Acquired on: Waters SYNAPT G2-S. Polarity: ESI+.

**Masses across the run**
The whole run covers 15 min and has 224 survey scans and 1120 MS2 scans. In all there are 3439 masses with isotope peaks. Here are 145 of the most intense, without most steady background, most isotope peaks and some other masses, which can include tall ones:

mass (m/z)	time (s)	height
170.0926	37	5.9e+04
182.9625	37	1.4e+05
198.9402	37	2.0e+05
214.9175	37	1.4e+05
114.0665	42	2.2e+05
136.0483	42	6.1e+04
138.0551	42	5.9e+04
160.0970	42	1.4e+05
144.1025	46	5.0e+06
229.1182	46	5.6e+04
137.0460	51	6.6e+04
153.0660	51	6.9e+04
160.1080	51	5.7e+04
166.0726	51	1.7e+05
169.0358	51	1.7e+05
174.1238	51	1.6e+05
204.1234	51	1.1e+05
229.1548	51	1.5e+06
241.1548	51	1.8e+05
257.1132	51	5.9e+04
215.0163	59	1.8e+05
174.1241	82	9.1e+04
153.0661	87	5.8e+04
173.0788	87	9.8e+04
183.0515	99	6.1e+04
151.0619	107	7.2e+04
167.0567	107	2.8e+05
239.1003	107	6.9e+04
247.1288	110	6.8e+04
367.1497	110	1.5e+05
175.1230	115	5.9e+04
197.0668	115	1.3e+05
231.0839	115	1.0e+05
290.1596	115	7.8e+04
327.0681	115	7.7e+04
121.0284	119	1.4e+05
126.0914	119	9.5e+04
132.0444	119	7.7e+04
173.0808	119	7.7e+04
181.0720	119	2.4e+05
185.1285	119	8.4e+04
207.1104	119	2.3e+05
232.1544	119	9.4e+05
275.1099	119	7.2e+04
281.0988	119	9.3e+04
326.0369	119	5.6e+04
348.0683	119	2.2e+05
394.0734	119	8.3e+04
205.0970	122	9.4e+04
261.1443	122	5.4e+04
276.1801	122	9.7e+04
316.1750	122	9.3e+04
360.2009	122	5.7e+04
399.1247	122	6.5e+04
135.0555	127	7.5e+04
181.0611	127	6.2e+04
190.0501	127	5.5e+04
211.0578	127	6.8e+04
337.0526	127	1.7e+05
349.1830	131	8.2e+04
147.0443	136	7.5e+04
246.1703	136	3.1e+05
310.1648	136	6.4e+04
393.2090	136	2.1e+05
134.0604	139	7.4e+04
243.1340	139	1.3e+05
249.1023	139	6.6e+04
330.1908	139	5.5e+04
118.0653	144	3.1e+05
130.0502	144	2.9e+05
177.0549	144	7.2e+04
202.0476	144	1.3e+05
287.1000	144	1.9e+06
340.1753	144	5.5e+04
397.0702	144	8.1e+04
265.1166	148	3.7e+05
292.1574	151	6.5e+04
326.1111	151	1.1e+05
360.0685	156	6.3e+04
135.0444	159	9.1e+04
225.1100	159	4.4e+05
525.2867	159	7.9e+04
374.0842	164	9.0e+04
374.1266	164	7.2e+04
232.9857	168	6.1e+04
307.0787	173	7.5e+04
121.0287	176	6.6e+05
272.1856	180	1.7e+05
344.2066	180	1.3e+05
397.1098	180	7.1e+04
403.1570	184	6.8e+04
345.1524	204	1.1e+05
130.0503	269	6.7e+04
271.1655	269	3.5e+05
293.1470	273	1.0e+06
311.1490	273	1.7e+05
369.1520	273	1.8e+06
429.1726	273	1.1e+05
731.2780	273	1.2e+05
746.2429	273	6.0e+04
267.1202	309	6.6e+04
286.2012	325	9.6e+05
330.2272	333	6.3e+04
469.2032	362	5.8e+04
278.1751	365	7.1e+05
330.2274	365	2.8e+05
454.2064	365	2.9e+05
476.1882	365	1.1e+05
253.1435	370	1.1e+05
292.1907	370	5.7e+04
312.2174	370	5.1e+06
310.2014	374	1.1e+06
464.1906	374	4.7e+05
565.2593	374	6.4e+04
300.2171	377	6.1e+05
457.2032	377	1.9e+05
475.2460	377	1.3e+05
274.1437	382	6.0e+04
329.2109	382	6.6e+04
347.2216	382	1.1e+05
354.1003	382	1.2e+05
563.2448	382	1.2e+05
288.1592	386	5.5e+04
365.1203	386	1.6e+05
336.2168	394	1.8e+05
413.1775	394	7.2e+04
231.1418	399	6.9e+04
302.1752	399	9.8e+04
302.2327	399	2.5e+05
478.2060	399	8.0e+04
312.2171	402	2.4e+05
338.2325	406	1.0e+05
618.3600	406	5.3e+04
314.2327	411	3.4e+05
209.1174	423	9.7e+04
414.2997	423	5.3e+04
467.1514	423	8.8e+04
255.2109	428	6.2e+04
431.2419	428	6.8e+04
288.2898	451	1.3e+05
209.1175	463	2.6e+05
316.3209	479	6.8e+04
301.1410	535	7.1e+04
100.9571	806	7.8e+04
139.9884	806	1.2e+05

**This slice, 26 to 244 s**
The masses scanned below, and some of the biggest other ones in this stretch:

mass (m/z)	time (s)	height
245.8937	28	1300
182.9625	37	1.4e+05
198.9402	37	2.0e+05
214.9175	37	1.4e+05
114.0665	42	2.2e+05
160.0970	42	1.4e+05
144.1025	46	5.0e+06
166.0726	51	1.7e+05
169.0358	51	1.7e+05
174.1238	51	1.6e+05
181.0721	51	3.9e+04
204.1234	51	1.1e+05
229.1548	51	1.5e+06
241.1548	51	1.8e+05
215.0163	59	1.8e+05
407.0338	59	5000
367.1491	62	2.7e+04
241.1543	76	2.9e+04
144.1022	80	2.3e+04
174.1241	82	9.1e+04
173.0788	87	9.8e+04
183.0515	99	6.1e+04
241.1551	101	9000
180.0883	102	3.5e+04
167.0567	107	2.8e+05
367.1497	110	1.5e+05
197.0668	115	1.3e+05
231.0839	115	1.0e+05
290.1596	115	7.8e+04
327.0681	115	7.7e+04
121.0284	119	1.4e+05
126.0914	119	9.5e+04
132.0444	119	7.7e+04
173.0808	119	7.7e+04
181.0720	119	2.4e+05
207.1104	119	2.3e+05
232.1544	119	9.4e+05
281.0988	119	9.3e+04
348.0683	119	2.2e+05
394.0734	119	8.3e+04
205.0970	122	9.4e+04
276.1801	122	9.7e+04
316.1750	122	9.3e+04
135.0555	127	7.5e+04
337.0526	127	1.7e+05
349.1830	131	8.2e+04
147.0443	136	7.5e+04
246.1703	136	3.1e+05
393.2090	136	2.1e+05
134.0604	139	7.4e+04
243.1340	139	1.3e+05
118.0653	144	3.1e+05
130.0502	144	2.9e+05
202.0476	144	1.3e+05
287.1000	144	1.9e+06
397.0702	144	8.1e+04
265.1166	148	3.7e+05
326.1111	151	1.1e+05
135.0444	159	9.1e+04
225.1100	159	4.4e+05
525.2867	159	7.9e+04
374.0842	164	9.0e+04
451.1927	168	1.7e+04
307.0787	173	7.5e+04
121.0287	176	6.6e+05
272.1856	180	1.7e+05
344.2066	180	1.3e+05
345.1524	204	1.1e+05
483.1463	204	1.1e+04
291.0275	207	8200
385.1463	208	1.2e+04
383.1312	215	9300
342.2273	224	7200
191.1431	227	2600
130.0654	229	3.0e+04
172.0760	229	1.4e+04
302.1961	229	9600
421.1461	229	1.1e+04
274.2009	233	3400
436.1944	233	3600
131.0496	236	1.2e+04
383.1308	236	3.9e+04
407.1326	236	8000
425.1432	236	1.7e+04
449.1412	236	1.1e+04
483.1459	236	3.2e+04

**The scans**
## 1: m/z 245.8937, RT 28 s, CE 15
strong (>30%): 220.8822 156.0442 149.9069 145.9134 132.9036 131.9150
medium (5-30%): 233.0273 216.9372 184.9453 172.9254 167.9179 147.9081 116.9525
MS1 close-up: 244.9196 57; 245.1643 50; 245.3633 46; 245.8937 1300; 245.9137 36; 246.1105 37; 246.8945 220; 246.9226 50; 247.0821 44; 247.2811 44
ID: Likely inorganic or metal-containing ion. A better scan would help confirm this. (p = 0.78)

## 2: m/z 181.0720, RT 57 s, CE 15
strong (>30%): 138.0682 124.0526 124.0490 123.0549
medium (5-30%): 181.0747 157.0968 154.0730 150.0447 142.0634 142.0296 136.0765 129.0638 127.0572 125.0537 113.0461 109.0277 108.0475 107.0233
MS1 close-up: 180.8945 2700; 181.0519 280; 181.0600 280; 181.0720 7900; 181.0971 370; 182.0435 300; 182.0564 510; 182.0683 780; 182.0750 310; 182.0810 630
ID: Tentative composition C7H9N4O2+. A better scan would help confirm this. Much of the strong signal is not assigned to this ion.

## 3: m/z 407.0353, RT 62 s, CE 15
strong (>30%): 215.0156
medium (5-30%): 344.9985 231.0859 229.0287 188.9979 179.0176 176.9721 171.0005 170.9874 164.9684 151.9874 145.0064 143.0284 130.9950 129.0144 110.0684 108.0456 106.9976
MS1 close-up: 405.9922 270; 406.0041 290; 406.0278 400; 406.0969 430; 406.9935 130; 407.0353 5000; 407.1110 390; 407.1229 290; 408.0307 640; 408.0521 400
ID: Low-mass fragments fit 108.0456 C6H6NO+. No confident formula. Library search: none.

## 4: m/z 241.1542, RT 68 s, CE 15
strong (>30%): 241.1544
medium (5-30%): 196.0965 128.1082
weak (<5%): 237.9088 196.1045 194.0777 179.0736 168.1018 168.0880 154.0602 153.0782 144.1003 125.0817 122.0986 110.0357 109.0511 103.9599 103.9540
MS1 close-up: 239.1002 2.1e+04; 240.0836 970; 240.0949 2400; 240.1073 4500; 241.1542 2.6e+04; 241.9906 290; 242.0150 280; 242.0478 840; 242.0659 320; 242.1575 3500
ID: Tentative composition C12H21N2O3+. A better scan would help confirm this. (p = 0.80).
Fragment ions: 128.1082 C7H14NO+ (C5H7NO2 lost) | 168.1018 C9H14NO2+ (C3H7NO lost) | 196.0965 C10H14NO3+ (C2H7N lost) | 241.1544 C12H21N2O3+ (precursor)

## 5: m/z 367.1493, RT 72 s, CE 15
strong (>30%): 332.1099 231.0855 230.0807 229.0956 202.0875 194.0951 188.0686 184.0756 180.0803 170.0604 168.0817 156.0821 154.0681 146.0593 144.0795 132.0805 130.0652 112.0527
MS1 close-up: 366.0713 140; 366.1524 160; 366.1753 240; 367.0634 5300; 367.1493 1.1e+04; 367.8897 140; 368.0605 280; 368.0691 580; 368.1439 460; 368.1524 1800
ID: Possibly a dimer of the ion at 184.0756. Low-mass fragments fit 156.0821 C11H10N+, 130.0652 C9H8N+. Commonly read as 130.0652 (indole methylene), though other structures fit. Formula candidates: C17H23N2O7+, score 0.41. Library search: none.

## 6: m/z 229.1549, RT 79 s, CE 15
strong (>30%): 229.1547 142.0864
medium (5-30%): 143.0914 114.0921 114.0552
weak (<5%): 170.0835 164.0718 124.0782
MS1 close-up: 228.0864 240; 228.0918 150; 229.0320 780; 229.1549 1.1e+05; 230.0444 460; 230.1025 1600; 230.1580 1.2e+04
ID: Tentatively Tmap, CC(C(=O)N1CCCC1C(=O)[O-])[N+](C)(C)C (C11H20N2O3, [M+H]+). A better scan would help confirm this. (p = 0.67).
Fragment ions: 114.0552 C5H8NO2+ (C6H13NO lost) | 114.0921 C6H12NO+ (C5H9NO2 lost) | 142.0864 C7H12NO2+ (C4H9NO lost) | 229.1547 C11H21N2O3+ (precursor)
Ranked candidates for C11H20N2O3 [M+H]+: Tmap, CC(C(=O)N1CCCC1C(=O)[O-])[N+](C)(C)C 0.67 | none of these 0.33

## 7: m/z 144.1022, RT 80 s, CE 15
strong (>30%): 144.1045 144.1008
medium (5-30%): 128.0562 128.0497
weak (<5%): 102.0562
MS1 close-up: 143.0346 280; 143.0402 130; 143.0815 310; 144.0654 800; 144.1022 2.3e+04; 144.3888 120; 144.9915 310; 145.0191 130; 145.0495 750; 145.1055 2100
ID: Tentative composition C7H14NO2+.

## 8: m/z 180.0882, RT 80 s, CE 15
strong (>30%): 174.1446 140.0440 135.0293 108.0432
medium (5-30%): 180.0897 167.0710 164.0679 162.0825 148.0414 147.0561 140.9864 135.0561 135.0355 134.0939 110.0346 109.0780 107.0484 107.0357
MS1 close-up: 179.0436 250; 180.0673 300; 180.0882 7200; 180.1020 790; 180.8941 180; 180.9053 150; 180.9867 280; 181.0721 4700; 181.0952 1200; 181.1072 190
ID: Ion C7H10N5O+, likely [M+H]+ of C7H9N5O; structure open. Much of the strong signal is not assigned to this ion.

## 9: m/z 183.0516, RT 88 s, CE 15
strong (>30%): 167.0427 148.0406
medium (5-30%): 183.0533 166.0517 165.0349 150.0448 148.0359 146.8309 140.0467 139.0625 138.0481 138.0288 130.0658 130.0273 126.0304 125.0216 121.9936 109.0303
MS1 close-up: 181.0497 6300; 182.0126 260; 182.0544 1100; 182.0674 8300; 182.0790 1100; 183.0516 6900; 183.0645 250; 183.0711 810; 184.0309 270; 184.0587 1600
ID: Composition C6H7N4O3+; not identified further. A better scan would help confirm this. Much of the strong signal is not assigned to this ion.

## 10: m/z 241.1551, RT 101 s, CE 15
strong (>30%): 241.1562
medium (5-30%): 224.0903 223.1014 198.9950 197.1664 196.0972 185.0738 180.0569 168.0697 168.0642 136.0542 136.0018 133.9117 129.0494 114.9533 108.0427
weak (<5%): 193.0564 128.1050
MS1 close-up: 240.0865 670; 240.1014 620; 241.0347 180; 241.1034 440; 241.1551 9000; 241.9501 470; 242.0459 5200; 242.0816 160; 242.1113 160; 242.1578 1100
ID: Tentative composition C12H21N2O3+. This spectrum alone may not be enough to confirm it.

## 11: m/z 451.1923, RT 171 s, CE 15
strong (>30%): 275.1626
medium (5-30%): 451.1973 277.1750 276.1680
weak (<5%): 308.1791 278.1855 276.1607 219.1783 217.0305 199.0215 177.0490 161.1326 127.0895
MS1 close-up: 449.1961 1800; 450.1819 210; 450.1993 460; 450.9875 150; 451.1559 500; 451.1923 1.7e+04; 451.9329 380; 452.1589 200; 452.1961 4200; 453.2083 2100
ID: Ion C21H32NaO9+, likely [M+Na]+ of C21H32O9; structure open. A better scan would help confirm this. (p = 0.91).
Fragment ions: 275.1626 C15H24NaO3+ (C6H8O6 lost) | 451.1973 C21H32NaO9+ (precursor)

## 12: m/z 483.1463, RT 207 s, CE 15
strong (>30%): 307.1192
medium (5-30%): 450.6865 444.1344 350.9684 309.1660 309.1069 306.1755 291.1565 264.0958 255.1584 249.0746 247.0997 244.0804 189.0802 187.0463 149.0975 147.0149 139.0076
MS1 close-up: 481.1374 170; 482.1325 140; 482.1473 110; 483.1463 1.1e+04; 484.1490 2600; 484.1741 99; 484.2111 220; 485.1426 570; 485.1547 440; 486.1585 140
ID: Tentative composition C20H28NaO12+. A better scan would help confirm this. (p = 0.75).
Fragment ions: 149.0975 C10H13O+ | 187.0463 C4H11O8+ | 291.1565 C15H24NaO4+ (C5H4O8 lost) | 307.1192 C16H19O6+ (C4H9NaO6 lost)

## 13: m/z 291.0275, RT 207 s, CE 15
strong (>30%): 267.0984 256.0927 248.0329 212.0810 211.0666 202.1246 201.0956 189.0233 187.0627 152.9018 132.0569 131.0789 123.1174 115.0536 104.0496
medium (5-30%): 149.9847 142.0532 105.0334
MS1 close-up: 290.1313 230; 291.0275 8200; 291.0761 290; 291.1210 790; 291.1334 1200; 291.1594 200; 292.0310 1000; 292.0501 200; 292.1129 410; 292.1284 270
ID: Low-mass fragments fit 104.0496 C7H6N+. No confident formula. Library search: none.

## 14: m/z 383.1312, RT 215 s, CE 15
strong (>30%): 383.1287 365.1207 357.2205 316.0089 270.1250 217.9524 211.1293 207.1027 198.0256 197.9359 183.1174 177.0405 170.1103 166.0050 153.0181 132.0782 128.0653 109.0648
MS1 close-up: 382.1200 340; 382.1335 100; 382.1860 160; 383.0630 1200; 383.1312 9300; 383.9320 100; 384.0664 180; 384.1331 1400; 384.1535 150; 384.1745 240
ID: Tentative composition C16H24NaO9+. A better scan would help confirm this.

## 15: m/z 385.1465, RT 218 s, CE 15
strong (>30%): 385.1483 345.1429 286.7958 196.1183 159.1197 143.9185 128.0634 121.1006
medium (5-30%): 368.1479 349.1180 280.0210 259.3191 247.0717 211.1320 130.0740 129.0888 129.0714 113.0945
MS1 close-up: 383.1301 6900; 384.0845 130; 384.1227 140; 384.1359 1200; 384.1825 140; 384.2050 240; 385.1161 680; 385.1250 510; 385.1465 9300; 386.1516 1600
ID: Composition C16H26NaO9+; not identified further. A better scan would help confirm this. Much of the strong signal is not assigned to this ion.

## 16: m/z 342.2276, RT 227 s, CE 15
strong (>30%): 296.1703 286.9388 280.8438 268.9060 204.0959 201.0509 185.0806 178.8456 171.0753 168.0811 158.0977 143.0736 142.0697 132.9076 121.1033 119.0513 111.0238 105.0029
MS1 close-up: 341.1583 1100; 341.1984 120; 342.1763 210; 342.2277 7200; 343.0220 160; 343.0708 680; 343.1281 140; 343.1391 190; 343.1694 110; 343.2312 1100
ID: Tentative composition C18H32NO5+. A better scan would help confirm this. Much of the strong signal is not assigned to this ion.

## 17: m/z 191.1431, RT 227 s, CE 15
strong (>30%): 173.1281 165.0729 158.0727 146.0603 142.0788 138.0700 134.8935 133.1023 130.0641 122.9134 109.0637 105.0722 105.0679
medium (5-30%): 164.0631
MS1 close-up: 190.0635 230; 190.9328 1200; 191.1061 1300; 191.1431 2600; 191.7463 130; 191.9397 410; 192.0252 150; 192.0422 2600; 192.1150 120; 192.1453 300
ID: Tentative composition C13H19O+. This spectrum alone may not be enough to confirm it. Much of the strong signal is not assigned to this ion. The spectrum may be mixed.

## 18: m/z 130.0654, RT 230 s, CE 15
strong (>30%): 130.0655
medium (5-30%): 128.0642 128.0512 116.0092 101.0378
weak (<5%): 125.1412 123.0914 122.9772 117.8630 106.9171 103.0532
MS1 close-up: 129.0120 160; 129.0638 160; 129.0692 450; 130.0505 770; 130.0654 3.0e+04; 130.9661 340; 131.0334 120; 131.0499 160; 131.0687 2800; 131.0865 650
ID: Tentative composition C9H8N+.

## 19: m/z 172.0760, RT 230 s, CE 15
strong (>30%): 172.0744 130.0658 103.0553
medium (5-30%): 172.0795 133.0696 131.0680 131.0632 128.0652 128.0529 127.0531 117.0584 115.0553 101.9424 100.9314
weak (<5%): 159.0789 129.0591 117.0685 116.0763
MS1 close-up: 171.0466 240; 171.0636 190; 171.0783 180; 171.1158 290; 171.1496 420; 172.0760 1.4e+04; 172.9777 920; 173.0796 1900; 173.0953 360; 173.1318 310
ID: Tentative composition C11H10NO+. (p = 0.77).
Fragment ions: 103.0553 C8H7+ (C3H3NO lost) | 115.0553 C9H7+ (C2H3NO lost) | 127.0531 C10H7+ (CH3NO lost) | 130.0658 C9H8N+ (C2H2O lost) | 172.0744 C11H10NO+ (precursor)

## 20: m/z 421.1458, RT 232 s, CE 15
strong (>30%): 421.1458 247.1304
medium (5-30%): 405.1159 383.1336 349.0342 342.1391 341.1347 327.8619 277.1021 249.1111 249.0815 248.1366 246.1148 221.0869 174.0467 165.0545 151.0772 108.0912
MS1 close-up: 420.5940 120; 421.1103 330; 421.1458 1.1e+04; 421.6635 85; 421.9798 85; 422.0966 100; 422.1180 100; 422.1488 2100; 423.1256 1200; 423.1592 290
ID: Composition C19H26NaO9+; not identified further. A better scan would help confirm this. (p = 0.94).
Fragment ions: 165.0545 C9H9O3+ | 247.1304 C13H20NaO3+ (C6H6O6 lost) | 341.1347 C18H22NaO5+ (CH4O4 lost) | 405.1159 C18H22NaO9+ (CH4 lost) | 421.1458 C19H26NaO9+ (precursor)

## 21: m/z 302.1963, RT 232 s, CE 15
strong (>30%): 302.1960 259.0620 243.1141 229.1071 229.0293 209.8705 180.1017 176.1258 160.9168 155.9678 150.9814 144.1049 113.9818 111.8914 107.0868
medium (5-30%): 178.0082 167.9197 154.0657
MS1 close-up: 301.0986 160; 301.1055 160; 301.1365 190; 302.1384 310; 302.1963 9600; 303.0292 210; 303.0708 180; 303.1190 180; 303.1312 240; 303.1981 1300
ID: Tentative composition C15H28NO5+. Another ion of the same compound would help confirm this. Much of the strong signal is not assigned to this ion.

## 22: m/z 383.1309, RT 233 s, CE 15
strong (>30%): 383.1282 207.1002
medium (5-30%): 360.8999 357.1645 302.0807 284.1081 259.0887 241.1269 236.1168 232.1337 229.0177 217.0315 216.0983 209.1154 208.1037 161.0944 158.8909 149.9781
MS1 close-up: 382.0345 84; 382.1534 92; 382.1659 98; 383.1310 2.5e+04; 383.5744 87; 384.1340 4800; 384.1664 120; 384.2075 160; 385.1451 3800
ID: Ion C16H24NaO9+, likely [M+Na]+ of C16H24O9; structure open. A better scan would help confirm this. (p = 0.71).
Fragment ions: 161.0944 C9H14NaO+ | 207.1002 C10H16NaO3+ (C6H8O6 lost) | 209.1154 C10H18NaO3+ (C6H6O6 lost) | 217.0315 C6H10NaO7+ (C10H14O2 lost) | 241.1269 C9H21O7+ (C7H3NaO2 lost) | 383.1282 C16H24NaO9+ (precursor)

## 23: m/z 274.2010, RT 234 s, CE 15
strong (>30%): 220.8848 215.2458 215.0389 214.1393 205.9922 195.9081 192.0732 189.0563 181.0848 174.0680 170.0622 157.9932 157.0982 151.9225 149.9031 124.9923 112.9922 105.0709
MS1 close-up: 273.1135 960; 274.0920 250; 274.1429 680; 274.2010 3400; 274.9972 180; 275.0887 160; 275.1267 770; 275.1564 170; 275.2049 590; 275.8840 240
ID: No confident formula. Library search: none.

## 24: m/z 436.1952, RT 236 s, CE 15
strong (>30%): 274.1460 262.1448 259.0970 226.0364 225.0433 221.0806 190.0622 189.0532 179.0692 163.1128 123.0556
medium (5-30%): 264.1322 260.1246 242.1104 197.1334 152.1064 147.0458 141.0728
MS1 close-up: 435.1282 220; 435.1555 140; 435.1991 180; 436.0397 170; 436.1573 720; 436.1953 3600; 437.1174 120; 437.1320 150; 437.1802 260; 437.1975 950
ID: Ion C22H30NO8+, likely [M+H]+ of C22H29NO8; structure open. A better scan would help confirm this. (p = 0.92).
Fragment ions: 152.1064 C9H14NO+ | 163.1128 C11H15O+ | 179.0692 C10H11O3+ | 189.0532 C11H9O3+ | 197.1334 C15H17+ | 221.0806 C12H13O4+ | 226.0364 C9H8NO6+ | 259.0970 C15H15O4+ (C7H15NO4 lost) | 262.1448 C15H20NO3+ (C7H10O5 lost) | 274.1460 C16H20NO3+ (C6H10O5 lost)

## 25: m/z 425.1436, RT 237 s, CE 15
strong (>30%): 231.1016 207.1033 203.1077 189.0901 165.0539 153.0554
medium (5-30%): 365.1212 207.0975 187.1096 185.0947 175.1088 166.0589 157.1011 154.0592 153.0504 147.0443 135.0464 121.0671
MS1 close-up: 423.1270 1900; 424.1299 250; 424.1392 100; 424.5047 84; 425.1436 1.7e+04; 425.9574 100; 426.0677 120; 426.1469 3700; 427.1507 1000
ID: Tentative composition C20H25O10+. (p = 0.79).
Fragment ions: 147.0443 C9H7O2+ | 153.0554 C8H9O3+ | 157.1011 C12H13+ | 165.0539 C9H9O3+ | 185.0947 C13H13O+ | 189.0901 C12H13O2+ | 203.1077 C13H15O2+ | 207.1033 C12H15O3+ | 231.1016 C14H15O3+ (C6H10O7 lost) | 365.1212 C18H21O8+ (C2H4O2 lost)

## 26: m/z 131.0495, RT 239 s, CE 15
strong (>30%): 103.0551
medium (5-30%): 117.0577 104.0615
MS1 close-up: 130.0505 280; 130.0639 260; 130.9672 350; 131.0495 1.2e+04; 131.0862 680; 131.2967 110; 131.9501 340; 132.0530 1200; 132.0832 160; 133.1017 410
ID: Composition C9H7O+; not identified further. A better scan would help confirm this. (p = 0.97).
Fragment ions: 103.0551 C8H7+ (CO lost)
Ranked candidates for C9H8O2 [M+H-H2O]+: Cinnamic acid, O=C(O)C=Cc1ccccc1 0.18 | none of these 0.82

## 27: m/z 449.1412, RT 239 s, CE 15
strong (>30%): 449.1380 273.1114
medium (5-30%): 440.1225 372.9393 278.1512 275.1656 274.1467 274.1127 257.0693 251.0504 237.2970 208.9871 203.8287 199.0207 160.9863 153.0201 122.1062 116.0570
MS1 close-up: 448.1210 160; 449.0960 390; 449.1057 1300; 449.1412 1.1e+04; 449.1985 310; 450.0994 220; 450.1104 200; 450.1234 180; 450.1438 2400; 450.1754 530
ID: Ion C20H26NaO10+, likely [M+Na]+ of C20H26O10; structure open. A better scan would help confirm this. (p = 0.74).
Fragment ions: 199.0207 C6H8NaO6+ | 275.1656 C17H23O3+ (C3H3NaO7 lost) | 449.1380 C20H26NaO10+ (precursor)

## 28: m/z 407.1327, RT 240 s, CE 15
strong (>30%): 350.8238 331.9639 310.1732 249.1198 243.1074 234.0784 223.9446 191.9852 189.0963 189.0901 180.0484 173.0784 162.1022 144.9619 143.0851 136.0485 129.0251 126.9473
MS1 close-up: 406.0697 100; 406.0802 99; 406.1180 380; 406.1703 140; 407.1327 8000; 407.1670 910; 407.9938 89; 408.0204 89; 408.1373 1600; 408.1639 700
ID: Tentative composition C20H23O9+. Another ion of the same compound would help confirm this. Much of the strong signal is not assigned to this ion.

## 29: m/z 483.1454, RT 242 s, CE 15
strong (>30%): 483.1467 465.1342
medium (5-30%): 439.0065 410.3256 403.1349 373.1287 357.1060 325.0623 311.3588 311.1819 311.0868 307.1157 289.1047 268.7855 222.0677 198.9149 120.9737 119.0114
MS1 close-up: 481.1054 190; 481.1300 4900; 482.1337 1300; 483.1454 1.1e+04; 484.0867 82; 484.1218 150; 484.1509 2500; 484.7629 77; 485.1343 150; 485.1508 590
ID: Tentative composition C20H28NaO12+. A better scan would help confirm this.

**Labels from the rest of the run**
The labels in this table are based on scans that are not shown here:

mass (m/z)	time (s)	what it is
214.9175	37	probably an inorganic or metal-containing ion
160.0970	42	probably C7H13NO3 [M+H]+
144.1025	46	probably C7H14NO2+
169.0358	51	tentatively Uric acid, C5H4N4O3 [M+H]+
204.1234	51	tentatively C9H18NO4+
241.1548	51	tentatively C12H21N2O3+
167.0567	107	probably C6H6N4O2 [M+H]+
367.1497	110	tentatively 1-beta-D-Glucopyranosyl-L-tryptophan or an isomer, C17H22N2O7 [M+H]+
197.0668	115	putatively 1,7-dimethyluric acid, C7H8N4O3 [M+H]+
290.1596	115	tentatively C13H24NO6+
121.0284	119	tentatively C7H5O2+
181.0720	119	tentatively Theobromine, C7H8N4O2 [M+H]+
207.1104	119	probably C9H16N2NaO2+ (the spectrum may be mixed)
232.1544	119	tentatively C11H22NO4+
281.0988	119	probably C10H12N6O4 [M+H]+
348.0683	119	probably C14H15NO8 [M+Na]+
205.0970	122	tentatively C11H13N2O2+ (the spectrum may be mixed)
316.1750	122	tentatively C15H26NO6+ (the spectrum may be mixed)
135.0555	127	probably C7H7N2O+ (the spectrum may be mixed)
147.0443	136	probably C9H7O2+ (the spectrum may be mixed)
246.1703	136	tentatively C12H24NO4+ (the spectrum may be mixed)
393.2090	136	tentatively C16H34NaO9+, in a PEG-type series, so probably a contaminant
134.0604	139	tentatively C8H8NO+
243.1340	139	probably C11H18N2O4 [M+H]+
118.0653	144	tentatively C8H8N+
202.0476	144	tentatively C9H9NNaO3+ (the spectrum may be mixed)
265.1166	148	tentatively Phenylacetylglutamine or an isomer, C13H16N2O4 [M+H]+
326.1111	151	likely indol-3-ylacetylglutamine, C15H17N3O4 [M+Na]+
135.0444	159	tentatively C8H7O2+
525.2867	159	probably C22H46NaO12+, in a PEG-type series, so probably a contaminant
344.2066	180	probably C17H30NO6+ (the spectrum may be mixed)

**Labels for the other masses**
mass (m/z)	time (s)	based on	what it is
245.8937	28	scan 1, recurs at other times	probably an inorganic or metal-containing ion (perhaps background, or a peak's tail)
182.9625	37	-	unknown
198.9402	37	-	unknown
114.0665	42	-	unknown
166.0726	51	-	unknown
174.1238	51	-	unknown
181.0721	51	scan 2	tentatively C7H9N4O2+ (the spectrum may be mixed)
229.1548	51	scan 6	tentatively Tmap, C11H20N2O3 [M+H]+
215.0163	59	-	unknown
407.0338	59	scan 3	unknown
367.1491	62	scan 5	unknown
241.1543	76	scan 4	tentatively C12H21N2O3+
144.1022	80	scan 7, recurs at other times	tentatively C7H14NO2+ (perhaps background, or a peak's tail)
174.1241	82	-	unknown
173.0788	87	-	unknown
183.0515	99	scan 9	probably C6H7N4O3+ (the spectrum may be mixed)
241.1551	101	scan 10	tentatively C12H21N2O3+
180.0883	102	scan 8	probably C7H9N5O [M+H]+ (the spectrum may be mixed)
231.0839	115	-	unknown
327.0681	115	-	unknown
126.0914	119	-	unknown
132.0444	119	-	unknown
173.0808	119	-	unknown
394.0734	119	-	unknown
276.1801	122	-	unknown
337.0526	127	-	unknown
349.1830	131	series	likely an ethoxylated polymer, one of a series with steps of C2H4O
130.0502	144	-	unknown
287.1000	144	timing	probably [M+Na]+ of the molecule that gives 265.1166 (tentatively Phenylacetylglutamine or an isomer)
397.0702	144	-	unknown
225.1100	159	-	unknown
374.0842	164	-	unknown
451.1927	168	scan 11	probably C21H32O9 [M+Na]+
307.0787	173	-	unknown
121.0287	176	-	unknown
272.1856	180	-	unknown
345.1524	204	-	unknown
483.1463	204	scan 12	tentatively C20H28NaO12+
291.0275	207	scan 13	unknown
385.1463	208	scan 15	probably C16H26NaO9+ (the spectrum may be mixed)
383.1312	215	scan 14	tentatively C16H24NaO9+
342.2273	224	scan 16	tentatively C18H32NO5+ (the spectrum may be mixed)
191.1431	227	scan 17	tentatively C13H19O+ (the spectrum may be mixed)
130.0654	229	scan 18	tentatively C9H8N+
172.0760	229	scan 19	tentatively C11H10NO+
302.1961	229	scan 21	tentatively C15H28NO5+ (the spectrum may be mixed)
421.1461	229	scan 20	probably C19H26NaO9+
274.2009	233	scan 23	unknown
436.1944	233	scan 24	probably C22H29NO8 [M+H]+
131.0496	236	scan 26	probably C9H7O+
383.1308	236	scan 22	probably C16H24O9 [M+Na]+
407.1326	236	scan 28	tentatively C20H23O9+ (the spectrum may be mixed)
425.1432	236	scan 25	tentatively C20H25O10+
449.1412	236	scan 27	probably C20H26O10 [M+Na]+
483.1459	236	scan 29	tentatively C20H28NaO12+

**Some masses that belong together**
- At 148 s, 2 masses probably come from one molecule, tentatively Phenylacetylglutamine or an isomer (C13H16N2O4): 265.1166 [M+H]+ and 287.1000 [M+Na]+.